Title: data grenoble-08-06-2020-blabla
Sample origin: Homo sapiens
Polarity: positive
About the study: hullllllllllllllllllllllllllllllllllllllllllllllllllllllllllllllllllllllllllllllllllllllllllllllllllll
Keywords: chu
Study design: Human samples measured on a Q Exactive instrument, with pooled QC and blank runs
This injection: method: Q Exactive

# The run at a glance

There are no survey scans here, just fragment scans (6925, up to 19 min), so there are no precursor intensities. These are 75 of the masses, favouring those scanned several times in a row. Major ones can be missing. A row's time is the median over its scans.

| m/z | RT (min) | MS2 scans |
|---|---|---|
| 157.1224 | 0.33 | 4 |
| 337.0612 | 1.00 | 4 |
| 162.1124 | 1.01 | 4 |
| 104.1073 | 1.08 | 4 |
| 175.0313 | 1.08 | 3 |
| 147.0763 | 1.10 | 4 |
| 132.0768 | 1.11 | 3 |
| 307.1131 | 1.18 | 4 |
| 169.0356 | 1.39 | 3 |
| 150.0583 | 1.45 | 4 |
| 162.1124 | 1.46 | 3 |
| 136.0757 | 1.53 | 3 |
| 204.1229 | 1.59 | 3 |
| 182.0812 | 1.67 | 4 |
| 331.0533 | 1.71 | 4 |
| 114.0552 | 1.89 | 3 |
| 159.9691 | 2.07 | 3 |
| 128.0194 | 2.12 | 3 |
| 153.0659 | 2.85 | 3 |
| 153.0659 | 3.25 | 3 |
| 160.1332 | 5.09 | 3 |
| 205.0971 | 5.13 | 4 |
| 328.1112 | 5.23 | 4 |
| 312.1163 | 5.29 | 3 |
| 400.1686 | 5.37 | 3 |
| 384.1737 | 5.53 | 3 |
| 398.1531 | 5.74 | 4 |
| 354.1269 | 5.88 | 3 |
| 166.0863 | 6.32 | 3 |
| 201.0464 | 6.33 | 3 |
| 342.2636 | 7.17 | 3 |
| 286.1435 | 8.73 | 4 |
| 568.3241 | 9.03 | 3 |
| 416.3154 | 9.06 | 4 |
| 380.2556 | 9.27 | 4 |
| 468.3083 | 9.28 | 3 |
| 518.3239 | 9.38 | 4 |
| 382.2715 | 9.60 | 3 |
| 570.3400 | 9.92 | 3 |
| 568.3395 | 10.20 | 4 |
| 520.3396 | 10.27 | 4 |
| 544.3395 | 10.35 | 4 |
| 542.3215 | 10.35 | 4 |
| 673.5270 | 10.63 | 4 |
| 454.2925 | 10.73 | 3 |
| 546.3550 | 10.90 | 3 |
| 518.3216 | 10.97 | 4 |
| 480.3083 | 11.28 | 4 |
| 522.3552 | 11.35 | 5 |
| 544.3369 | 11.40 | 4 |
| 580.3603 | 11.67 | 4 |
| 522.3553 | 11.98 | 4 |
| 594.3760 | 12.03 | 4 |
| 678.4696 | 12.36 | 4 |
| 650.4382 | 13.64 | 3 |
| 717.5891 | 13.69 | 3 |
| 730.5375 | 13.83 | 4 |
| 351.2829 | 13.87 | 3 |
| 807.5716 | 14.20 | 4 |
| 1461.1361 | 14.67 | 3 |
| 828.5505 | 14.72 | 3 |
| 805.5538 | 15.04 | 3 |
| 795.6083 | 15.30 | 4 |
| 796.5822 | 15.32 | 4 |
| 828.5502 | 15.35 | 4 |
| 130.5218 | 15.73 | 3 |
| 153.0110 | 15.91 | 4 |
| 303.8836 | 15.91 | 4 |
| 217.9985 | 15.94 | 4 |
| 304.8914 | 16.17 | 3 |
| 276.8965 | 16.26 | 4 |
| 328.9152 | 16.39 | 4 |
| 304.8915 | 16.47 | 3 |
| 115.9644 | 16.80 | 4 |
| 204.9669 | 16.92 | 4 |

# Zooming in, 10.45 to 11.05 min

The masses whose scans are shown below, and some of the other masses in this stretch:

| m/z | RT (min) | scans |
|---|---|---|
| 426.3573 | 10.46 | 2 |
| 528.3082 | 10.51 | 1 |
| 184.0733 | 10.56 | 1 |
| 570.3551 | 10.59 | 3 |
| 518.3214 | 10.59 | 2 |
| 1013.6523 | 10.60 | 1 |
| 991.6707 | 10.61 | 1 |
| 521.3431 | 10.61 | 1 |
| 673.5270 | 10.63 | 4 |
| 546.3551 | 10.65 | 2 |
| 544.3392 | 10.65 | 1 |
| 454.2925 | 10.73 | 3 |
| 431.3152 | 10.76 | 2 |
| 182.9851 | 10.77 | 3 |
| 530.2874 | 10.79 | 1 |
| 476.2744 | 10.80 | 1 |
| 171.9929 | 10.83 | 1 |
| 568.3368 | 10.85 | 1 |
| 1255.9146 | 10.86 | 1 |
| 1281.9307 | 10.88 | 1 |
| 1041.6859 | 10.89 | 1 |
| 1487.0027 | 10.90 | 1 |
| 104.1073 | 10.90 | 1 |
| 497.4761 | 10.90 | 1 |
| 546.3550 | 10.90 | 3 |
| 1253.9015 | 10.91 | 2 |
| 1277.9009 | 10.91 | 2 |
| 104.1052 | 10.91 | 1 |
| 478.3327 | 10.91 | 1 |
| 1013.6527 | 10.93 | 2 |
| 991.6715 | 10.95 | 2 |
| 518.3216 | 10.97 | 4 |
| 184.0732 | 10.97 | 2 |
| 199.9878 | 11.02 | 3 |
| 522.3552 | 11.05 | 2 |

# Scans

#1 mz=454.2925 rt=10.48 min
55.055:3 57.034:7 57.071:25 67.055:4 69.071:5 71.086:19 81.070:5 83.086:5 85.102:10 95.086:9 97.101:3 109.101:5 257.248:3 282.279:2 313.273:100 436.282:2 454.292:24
lysophosphatidylethanolamine; LPE 16:0; C21H44NO7P; [M+H]+.
Assigned peaks: m/z 57.034 C3H5O+; m/z 57.071 C4H9+; m/z 67.055 C5H7+; m/z 69.071 C5H9+; m/z 71.086 C5H11+; m/z 81.070 C6H9+; m/z 83.086 C6H11+; m/z 85.102 C6H13+; m/z 95.086 C7H11+; m/z 109.101 C8H13+; m/z 454.292 precursor

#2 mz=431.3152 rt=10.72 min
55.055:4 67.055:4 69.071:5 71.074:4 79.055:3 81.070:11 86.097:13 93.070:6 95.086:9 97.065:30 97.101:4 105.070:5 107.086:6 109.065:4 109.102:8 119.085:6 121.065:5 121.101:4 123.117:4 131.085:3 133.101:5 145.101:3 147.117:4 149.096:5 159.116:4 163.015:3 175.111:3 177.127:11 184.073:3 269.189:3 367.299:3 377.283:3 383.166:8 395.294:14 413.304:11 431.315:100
Low-mass fragments fit 133.101 C10H13+, 123.117 C9H15+, 121.101 C9H13+, 121.065 C8H9O+, 119.085 C9H11+, 109.102 C8H13+, 109.065 C7H9O+, 107.086 C8H11+, 105.070 C8H9+, 97.101 C7H13+, 97.065 C6H9O+, 95.086 C7H11+, 93.070 C7H9+, 86.097 C5H12N+, 81.070 C6H9+, 79.055 C6H7+, 67.055 C5H7+, 55.055 C4H7+. No formula scored well. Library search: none.

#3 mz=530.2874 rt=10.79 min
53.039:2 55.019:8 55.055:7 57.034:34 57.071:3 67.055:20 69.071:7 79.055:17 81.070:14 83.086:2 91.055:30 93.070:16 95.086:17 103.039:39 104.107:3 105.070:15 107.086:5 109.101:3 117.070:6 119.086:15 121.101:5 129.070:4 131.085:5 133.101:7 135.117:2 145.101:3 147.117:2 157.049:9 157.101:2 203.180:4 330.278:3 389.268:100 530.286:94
Ion formula C26H45NO8P+; adduct and structure open. Likely class: Glycerophospholipids.
Assigned peaks: m/z 55.019 C3H3O+; m/z 55.055 C4H7+; m/z 57.034 C3H5O+; m/z 67.055 C5H7+; m/z 69.071 C5H9+; m/z 79.055 C6H7+; m/z 81.070 C6H9+; m/z 91.055 C7H7+; m/z 93.070 C7H9+; m/z 95.086 C7H11+; m/z 103.039 C4H7O3+; m/z 105.070 C8H9+; m/z 107.086 C8H11+; m/z 117.070 C9H9+; m/z 119.086 C9H11+; m/z 121.101 C9H13+; m/z 131.085 C10H11+; m/z 133.101 C10H13+; m/z 157.049 C7H9O4+; m/z 530.286 precursor

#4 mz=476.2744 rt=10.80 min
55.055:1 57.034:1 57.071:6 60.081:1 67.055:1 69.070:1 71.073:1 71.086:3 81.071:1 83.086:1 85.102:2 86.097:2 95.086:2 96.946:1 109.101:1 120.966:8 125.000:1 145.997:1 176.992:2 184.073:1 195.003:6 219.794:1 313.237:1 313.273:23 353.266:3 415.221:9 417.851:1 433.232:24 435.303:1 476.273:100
This mass peaks at the same time as that of scan 1, and the two masses fit one molecule, C21H44NO7P, as [M+H]+ there and [M+Na]+ here. A weak lead: LPE 16:0, C21H44NO7P, [M+Na]+.

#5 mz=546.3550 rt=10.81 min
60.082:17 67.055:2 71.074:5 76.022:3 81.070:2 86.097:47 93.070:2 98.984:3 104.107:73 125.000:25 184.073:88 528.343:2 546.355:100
Fragments are those of a lysophosphatidylcholine. Mass fits LPC 20:3, C28H52NO7P, as [M+H]+.
Assigned peaks: m/z 60.082 C3H10N+; m/z 86.097 C5H12N+; m/z 104.107 C5H14NO+; m/z 125.000 C2H6O4P+; m/z 184.073 C5H15NO4P+; m/z 546.355 precursor

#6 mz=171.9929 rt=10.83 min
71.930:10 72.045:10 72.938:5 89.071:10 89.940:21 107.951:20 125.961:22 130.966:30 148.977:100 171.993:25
Likely inorganic or metal-containing ion.

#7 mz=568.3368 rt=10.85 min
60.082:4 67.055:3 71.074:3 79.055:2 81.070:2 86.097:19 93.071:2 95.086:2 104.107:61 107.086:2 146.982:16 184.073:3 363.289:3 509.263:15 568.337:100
Comes out with scan 5, and the two masses fit one molecule, C28H52NO7P, as [M+H]+ there and [M+Na]+ here. A weak lead: LPC 20:3, C28H52NO7P, [M+Na]+.
Assigned peaks: m/z 60.082 C3H10N+; m/z 67.055 C5H7+; m/z 86.097 C5H12N+; m/z 104.107 C5H14NO+; m/z 146.982 C2H5NaO4P+; m/z 363.289 C21H40NaO3+; m/z 568.337 precursor

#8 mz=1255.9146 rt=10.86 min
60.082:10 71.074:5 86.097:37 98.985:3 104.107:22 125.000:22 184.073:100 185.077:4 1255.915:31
Low-mass fragments fit 104.107 C5H14NO+, 86.097 C5H12N+. Often a marker: 104.107 (choline); isomers are possible. No formula scored well. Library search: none.

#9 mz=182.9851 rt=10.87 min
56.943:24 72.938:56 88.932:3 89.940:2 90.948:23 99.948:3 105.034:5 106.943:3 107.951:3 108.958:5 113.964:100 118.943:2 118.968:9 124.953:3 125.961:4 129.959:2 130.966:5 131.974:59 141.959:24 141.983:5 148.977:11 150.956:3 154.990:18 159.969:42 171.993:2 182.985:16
Likely inorganic or metal-containing ion.

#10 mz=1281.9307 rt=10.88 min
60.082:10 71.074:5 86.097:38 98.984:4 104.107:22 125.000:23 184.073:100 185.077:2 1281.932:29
Low-mass fragments fit 104.107 C5H14NO+, 86.097 C5H12N+. Often a marker: 104.107 (choline); isomers are possible. No formula scored well. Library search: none.

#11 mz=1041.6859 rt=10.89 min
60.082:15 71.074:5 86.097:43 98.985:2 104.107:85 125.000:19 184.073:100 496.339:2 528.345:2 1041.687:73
Low-mass fragments fit 104.107 C5H14NO+, 86.097 C5H12N+. Often a marker: 104.107 (choline); isomers are possible. No formula scored well. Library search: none.

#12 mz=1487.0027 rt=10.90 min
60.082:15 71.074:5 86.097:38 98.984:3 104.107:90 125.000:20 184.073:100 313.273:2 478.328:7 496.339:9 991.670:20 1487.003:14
Low-mass fragments fit 104.107 C5H14NO+, 86.097 C5H12N+. Often a marker: 104.107 (choline); isomers are possible. No formula scored well. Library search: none.

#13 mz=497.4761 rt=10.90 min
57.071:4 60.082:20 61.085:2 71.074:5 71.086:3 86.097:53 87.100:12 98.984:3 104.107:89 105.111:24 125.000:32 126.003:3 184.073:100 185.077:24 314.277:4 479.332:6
Low-mass fragments fit 104.107 C5H14NO+, 86.097 C5H12N+. Often a marker: 104.107 (choline); isomers are possible. No formula scored well. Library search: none.

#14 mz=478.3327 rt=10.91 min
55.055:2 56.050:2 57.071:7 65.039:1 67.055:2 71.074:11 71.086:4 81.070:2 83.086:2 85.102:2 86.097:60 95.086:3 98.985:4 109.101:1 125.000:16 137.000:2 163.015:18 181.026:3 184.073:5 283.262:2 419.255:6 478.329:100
Low-mass fragments fit 86.097 C5H12N+, 71.086 C5H11+. No formula scored well. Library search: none.

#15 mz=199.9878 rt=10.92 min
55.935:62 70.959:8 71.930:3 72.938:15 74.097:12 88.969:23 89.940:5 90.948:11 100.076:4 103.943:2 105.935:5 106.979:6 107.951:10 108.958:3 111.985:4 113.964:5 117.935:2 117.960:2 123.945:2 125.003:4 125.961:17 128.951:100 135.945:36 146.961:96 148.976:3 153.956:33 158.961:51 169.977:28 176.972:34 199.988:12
Likely inorganic or metal-containing ion.

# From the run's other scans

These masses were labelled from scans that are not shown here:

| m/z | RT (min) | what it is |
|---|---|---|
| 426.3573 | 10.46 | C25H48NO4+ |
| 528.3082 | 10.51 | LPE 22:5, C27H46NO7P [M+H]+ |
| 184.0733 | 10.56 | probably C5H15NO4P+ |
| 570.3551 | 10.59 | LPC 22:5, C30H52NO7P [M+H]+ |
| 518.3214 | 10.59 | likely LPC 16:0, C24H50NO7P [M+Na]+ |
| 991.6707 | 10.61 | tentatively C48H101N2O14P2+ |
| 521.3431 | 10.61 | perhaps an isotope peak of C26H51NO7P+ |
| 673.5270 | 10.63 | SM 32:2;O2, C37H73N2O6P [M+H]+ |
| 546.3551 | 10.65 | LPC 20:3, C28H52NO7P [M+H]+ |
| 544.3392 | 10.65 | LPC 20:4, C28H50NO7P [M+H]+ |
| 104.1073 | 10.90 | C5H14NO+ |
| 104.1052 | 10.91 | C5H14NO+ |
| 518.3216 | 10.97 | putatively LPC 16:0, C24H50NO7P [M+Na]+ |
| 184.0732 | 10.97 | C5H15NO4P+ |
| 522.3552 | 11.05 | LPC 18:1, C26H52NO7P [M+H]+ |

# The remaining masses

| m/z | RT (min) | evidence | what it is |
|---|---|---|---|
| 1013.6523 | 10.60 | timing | probably [2M+Na]+ of the molecule that gives 518.3214 (likely LPC 16:0) |
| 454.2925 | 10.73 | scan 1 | LPE 16:0, C21H44NO7P [M+H]+ |
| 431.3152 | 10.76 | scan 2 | unknown |
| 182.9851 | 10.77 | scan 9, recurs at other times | probably an inorganic or metal-containing ion (perhaps background, or a peak's tail) |
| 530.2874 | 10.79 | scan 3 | C26H45NO8P+ |
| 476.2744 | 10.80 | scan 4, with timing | probably [M+Na]+ of the molecule that gives 454.2925 (LPE 16:0) |
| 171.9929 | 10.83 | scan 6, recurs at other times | probably an inorganic or metal-containing ion (perhaps background, or a peak's tail) |
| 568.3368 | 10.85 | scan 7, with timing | probably [M+Na]+ of the molecule that gives 546.3550 (LPC 20:3) |
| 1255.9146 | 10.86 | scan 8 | unknown |
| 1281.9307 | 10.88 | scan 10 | unknown |
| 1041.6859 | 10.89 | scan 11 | unknown |
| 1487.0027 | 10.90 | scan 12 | unknown |
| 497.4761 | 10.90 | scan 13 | unknown |
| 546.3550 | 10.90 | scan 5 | LPC 20:3, C28H52NO7P [M+H]+ |
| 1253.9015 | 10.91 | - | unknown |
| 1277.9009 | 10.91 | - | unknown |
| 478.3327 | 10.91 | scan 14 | unknown |
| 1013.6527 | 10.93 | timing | probably [2M+Na]+ of the molecule that gives 518.3216 (putatively LPC 16:0) |
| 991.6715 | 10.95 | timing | probably [2M+H]+ of the molecule that gives 518.3216 (putatively LPC 16:0) |
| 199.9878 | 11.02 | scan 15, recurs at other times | probably an inorganic or metal-containing ion (perhaps background, or a peak's tail) |

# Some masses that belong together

- At 10.59 min, 2 masses probably come from one molecule, likely LPC 16:0 (C24H50NO7P): 518.3214 [M+Na]+ and 1013.6523 [2M+Na]+.
- At 10.73 min, 2 masses probably come from one molecule, LPE 16:0 (C21H44NO7P): 454.2925 [M+H]+ and 476.2744 [M+Na]+.
- At 10.90 min, 2 masses probably come from one molecule, LPC 20:3 (C28H52NO7P): 546.3550 [M+H]+ and 568.3368 [M+Na]+.
- At 10.97 min, 3 masses probably come from one molecule, putatively LPC 16:0 (C24H50NO7P): 518.3216 [M+Na]+, 991.6715 [2M+H]+ and 1013.6527 [2M+Na]+.